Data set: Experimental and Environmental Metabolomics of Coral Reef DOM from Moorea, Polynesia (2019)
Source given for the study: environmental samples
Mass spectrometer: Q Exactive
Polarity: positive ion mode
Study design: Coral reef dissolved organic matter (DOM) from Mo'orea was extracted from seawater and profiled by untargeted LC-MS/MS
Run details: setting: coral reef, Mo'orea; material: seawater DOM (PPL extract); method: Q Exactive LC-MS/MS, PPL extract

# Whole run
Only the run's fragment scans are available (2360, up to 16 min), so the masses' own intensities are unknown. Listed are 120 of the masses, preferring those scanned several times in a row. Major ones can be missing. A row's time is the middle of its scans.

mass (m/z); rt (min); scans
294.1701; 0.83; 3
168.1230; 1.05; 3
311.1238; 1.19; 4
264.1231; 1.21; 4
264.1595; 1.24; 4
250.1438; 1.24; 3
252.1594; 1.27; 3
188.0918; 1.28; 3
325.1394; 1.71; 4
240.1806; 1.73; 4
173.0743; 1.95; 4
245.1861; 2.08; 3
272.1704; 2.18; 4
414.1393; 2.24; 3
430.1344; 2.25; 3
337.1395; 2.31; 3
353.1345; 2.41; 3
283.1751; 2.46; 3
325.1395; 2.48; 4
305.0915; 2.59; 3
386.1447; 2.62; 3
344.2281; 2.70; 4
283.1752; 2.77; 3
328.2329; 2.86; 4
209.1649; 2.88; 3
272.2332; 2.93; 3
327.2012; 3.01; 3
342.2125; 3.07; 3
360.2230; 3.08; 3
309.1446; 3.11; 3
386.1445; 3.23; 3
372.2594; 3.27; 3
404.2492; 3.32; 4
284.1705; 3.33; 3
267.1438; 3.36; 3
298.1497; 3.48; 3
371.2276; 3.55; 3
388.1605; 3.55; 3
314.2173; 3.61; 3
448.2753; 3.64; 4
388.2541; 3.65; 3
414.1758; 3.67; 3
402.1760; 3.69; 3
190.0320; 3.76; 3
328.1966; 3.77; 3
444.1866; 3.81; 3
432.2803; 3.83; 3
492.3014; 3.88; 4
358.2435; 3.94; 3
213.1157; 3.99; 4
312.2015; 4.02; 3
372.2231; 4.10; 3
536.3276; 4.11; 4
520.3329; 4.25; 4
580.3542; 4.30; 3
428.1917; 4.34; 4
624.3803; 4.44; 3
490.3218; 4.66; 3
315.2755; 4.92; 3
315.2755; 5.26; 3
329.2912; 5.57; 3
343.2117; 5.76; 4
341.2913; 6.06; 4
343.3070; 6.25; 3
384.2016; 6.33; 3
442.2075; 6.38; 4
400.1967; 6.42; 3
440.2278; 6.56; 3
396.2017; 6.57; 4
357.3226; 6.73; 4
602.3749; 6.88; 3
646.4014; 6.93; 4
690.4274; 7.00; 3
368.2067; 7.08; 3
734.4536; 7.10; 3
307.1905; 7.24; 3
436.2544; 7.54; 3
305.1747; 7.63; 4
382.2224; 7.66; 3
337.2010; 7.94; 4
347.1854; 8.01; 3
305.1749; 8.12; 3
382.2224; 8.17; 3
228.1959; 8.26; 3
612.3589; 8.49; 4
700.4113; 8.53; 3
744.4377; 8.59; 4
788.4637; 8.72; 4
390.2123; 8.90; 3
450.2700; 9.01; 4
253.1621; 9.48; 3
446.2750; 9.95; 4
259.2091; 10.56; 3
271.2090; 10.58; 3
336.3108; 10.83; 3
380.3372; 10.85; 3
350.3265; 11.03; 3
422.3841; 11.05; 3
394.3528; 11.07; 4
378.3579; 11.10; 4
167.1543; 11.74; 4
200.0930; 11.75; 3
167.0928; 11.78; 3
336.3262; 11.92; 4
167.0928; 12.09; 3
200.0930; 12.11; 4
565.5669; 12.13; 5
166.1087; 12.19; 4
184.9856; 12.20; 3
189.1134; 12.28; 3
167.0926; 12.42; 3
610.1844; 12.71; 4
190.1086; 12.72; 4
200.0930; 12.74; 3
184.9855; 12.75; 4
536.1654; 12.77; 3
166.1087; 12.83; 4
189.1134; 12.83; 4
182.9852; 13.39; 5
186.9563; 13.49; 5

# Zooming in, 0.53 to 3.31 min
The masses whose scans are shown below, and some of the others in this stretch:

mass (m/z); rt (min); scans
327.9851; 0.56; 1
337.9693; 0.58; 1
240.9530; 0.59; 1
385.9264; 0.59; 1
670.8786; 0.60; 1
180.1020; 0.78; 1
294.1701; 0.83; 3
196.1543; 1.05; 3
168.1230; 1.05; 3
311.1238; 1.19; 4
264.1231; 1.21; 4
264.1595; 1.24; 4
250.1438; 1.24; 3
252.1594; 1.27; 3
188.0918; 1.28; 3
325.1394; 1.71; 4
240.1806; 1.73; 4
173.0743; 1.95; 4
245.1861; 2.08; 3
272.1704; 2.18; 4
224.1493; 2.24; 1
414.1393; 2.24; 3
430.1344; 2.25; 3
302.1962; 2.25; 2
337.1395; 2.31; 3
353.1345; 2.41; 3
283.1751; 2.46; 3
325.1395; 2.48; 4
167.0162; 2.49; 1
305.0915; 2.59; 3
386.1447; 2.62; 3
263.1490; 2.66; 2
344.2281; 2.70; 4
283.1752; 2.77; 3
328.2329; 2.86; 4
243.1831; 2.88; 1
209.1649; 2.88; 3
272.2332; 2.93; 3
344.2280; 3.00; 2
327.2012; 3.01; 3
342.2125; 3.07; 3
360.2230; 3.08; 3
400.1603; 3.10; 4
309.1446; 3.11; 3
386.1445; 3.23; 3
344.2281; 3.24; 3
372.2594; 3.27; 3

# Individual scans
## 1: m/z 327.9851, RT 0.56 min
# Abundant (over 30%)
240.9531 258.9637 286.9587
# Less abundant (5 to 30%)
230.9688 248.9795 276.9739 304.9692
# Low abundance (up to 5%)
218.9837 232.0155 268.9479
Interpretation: Reads as inorganic or metal-containing ion. Confidence 0.80.

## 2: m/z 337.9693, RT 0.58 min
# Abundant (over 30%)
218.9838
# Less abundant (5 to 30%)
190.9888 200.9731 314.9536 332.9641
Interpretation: Reads as inorganic or metal-containing ion. Confidence 0.80.

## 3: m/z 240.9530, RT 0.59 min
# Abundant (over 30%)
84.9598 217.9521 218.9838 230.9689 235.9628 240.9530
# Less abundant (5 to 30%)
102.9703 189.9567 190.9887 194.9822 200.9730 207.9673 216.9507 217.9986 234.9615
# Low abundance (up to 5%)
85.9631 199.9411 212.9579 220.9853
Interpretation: Reads as inorganic or metal-containing ion. Confidence 0.80.

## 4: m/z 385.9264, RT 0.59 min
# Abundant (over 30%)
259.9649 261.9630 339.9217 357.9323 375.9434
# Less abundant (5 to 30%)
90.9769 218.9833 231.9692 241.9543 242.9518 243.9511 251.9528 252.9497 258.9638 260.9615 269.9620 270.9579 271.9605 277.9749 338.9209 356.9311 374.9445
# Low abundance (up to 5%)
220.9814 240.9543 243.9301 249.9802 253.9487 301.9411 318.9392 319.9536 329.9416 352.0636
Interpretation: Reads as inorganic or metal-containing ion. Confidence 0.65.

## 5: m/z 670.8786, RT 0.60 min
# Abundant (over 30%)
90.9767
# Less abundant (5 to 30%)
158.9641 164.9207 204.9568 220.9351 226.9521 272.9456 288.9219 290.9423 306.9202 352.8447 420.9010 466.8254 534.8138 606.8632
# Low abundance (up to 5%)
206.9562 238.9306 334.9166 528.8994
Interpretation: Reads as inorganic or metal-containing ion. Confidence 0.65.

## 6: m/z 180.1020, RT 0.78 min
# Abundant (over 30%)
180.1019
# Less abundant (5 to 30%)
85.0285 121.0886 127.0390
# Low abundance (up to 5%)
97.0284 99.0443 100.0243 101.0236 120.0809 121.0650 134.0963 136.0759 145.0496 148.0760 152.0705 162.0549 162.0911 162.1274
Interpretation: Neutral losses: H2O to 162.0911, CH2O2 to 134.0963, C2H4O2 to 120.0809. By mass alone: 162.0911 C10H12NO+, 152.0705 C8H10NO2+, 136.0759 C8H10NO+, 134.0963 C9H12N+, 121.0650 C8H9O+, 120.0809 C8H10N+, 99.0443 C5H7O2+, 97.0284 C5H5O2+, 85.0285 C4H5O2+.

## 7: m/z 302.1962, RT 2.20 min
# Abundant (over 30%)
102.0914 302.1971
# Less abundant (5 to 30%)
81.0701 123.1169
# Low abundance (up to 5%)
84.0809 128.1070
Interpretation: Tentatively CC1(C)CC(OC(=O)CCC(=O)O)CC(C)(C)N1CCO or a related isomer (C15H27NO5, [M+H]+). Confidence 0.52.
Peaks:
  81.0701 = C6H9+
  84.0809 = C5H10N+
  102.0914 = C5H12NO+
  123.1169 = C9H15+ (loss of C6H13NO5)
  302.1971 = C15H28NO5+ (precursor)
Ranked candidates for C15H27NO5 [M+H]+:
  CC1(C)CC(OC(=O)CCC(=O)O)CC(C)(C)N1CCO, p=0.38
  CC1(C)CC(O)CC(C)(C)N1CCOC(=O)CCC(=O)O, p=0.05
  CCON1C(C)(C)CC(OC(=O)CCC(=O)O)CC1(C)C, p=0.04
  CC(O)N1C(C)(C)CC(OC(=O)CCC(=O)O)CC1(C)C, p=0.03
  something else, p=0.50

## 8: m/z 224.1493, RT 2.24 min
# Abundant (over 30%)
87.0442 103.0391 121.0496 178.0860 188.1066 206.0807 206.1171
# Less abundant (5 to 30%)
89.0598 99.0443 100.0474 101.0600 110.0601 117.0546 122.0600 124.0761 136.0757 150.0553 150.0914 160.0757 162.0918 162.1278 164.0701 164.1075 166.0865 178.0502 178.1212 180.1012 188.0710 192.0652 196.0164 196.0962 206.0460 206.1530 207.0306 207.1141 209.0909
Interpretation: By mass alone: 121.0496 C4H9O4+, 89.0598 C4H9O2+.

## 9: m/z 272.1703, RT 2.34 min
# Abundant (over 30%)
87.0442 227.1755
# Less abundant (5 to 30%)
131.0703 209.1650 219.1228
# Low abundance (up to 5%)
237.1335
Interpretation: Likely formula C10H22O7 ([M+NH4]+, ion C10H26NO7+). Confidence 0.80.
Peaks:
  87.0442 = C4H7O2+
  131.0703 = C6H11O3+
  219.1228 = C10H19O5+ (loss of 2 H2O + NH3)

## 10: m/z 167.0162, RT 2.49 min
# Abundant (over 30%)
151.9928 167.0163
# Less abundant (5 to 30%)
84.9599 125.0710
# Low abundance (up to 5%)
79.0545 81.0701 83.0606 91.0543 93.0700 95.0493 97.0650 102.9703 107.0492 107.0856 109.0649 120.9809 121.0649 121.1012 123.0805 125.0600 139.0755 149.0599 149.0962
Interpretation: By mass alone: 79.0545 C6H7+.

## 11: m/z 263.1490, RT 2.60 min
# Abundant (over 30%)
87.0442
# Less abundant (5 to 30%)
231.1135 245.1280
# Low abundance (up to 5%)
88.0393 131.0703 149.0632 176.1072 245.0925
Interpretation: Ranked ion formulas (unconfirmed): C12H23O6+, score 0.41. By mass alone: 87.0442 C4H7O2+.

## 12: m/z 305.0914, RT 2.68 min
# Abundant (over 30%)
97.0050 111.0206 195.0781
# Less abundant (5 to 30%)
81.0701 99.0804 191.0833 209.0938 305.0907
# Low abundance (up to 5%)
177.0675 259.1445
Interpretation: Best ion formula, uncertain: C9H23O7P2+. Confidence 0.89. Likely class: Organic phosphonic acids and derivatives.
Peaks:
  81.0701 = C6H9+
  97.0050 = CH6O3P+
  99.0804 = C6H11O+
  111.0206 = C2H8O3P+ (loss of C7H15O4P)
  191.0833 = C8H16O3P+
  195.0781 = C7H16O4P+ (loss of C2H7O3P)
  209.0938 = C8H18O4P+ (loss of CH5O3P)
  305.0907 = C9H23O7P2+ (precursor)

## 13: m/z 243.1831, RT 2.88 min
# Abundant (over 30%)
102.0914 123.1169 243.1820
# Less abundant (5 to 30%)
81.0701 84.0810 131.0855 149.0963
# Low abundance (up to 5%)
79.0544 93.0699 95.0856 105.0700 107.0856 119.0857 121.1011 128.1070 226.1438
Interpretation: By mass alone: 123.1169 C9H15+, 102.0914 C5H12NO+, 84.0810 C5H10N+, 81.0701 C6H9+.

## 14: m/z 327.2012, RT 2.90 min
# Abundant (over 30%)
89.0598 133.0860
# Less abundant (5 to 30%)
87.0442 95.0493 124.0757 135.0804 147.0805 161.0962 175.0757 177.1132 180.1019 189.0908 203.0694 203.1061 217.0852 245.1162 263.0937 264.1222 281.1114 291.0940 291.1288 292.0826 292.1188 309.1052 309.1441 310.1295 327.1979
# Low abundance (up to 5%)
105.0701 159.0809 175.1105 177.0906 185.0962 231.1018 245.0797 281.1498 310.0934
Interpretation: Tentatively heptaethylene glycol, OCCOCCOCCOCCOCCOCCOCCO or a related isomer (C14H30O8, [M+H]+). Confidence 0.68.
Peaks:
  87.0442 = C4H7O2+
  89.0598 = C4H9O2+
  95.0493 = C6H7O+
  105.0701 = C8H9+
  133.0860 = C6H13O3+ (loss of C8H18O5)
  135.0804 = C9H11O+
  147.0805 = C10H11O+
  159.0809 = C11H11O+
  161.0962 = C11H13O+
  175.0757 = C11H11O2+
  177.0906 = C11H13O2+
  177.1132 = C8H17O4+ (loss of C6H14O4)
  327.1979 = C14H31O8+ (precursor)
Ranked candidates for C14H30O8 [M+H]+:
  heptaethylene glycol, OCCOCCOCCOCCOCCOCCOCCO, p=0.13
  something else, p=0.87

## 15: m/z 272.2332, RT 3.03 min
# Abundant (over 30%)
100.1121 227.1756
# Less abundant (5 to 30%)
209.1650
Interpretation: Best ion formula, uncertain: C14H30N3O2+. This scan alone may not settle the call. Confidence 0.73.
Peaks:
  100.1121 = C6H14N+ (loss of C8H16N2O2)
  209.1650 = C12H21N2O+
  227.1756 = C12H23N2O2+ (loss of C2H7N)

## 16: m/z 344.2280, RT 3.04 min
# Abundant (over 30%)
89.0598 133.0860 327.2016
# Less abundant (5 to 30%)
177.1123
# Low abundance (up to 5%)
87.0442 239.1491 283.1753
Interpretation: Comes out with scan 14, and together they fit one molecule, C14H30O8, as [M+H]+ there and [M+NH4]+ here. C14H30O8, seen as [M+NH4]+; assigned to heptaethylene glycol, OCCOCCOCCOCCOCCOCCOCCO. Confidence 0.96. Likely class: Organooxygen compounds.
Peaks:
  87.0442 = C4H7O2+
  89.0598 = C4H9O2+
  133.0860 = C6H13O3+
  177.1123 = C8H17O4+
  327.2016 = C14H31O8+ (loss of NH3)
Ranked candidates for C14H30O8 [M+NH4]+:
  heptaethylene glycol, OCCOCCOCCOCCOCCOCCOCCO, p=0.96
  something else, p=0.04

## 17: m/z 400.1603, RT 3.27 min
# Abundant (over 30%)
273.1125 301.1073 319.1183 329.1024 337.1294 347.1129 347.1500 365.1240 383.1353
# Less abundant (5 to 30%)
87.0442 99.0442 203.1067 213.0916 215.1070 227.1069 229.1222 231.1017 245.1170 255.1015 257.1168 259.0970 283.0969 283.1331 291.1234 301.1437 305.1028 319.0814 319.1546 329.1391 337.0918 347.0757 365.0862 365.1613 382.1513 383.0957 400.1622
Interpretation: Likely formula C18H22O9 ([M+NH4]+, ion C18H26NO9+). Confidence 0.97.
Peaks:
  87.0442 = C4H7O2+
  99.0442 = C5H7O2+
  203.1067 = C13H15O2+ (loss of C5H11NO7)
  213.0916 = C14H13O2+
  215.1070 = C14H15O2+ (loss of C4H11NO7)
  227.1069 = C15H15O2+
  229.1222 = C15H17O2+ (loss of C3H9NO7)
  231.1017 = C14H15O3+ (loss of C4H11NO6)
  245.1170 = C15H17O3+ (loss of C3H9NO6)
  255.1015 = C16H15O3+
  257.1168 = C16H17O3+
  259.0970 = C15H15O4+
  273.1125 = C16H17O4+
  283.0969 = C17H15O4+
  291.1234 = C16H19O5+ (loss of C2H7NO4)
  301.1073 = C17H17O5+
  305.1028 = C16H17O6+
  319.0814 = C16H15O7+
  319.1183 = C17H19O6+
  329.1024 = C18H17O6+
  337.0918 = C16H17O8+
  347.1129 = C18H19O7+ (loss of 2 H2O + NH3)
  365.1240 = C18H21O8+ (loss of H2O + NH3)
  400.1622 = C18H26NO9+ (precursor)

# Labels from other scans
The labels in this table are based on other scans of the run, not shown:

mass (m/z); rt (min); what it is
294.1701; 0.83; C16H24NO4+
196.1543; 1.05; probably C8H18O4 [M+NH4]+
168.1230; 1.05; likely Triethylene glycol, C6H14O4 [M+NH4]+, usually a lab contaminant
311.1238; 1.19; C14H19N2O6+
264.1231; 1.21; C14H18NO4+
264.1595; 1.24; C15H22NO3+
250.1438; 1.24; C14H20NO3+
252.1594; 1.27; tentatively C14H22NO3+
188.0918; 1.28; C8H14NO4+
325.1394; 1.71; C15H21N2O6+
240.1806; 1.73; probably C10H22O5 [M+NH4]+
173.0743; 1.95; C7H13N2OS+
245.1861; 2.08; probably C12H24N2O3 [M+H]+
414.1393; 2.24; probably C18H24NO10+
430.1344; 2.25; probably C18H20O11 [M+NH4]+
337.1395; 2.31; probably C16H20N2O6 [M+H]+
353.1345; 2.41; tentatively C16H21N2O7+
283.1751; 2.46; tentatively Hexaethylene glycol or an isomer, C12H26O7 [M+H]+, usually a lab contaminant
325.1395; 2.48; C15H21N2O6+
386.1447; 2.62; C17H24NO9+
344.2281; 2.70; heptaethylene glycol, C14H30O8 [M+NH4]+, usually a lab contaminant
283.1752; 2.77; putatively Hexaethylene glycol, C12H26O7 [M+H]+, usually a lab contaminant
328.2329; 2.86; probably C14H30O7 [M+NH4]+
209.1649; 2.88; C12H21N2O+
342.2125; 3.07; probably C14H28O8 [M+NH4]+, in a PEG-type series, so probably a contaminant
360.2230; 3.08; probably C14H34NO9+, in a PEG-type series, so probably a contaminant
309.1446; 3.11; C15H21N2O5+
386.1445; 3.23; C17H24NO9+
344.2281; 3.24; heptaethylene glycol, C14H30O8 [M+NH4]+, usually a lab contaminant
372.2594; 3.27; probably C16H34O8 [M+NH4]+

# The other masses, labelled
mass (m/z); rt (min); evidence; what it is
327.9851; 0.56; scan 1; probably an inorganic or metal-containing ion
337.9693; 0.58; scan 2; probably an inorganic or metal-containing ion
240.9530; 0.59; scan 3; probably an inorganic or metal-containing ion
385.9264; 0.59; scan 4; probably an inorganic or metal-containing ion
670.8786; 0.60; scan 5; probably an inorganic or metal-containing ion
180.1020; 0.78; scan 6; not assigned
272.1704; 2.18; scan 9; probably C10H22O7 [M+NH4]+, in a PEG-type series, so probably a contaminant
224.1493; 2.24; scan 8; not assigned
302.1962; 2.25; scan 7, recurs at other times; tentatively CC1(C)CC(OC(=O)CCC(=O)O)CC(C)(C)N1CCO or an isomer, C15H27NO5 [M+H]+, usually a lab contaminant (perhaps background, or a peak's tail)
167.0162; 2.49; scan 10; not assigned
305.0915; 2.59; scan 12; tentatively C9H23O7P2+
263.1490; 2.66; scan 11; not assigned
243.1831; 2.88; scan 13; not assigned
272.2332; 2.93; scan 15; tentatively C14H30N3O2+
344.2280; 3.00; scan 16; heptaethylene glycol, C14H30O8 [M+NH4]+, usually a lab contaminant
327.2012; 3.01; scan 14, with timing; probably [M+H]+ of the molecule that gives 344.2280 (heptaethylene glycol), usually a lab contaminant
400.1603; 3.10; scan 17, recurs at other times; probably C18H22O9 [M+NH4]+ (perhaps background, or a peak's tail)

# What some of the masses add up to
- At 3.00 min, 2 masses probably come from one molecule, heptaethylene glycol (C14H30O8), usually a lab contaminant: 344.2280 [M+NH4]+ and 327.2012 [M+H]+.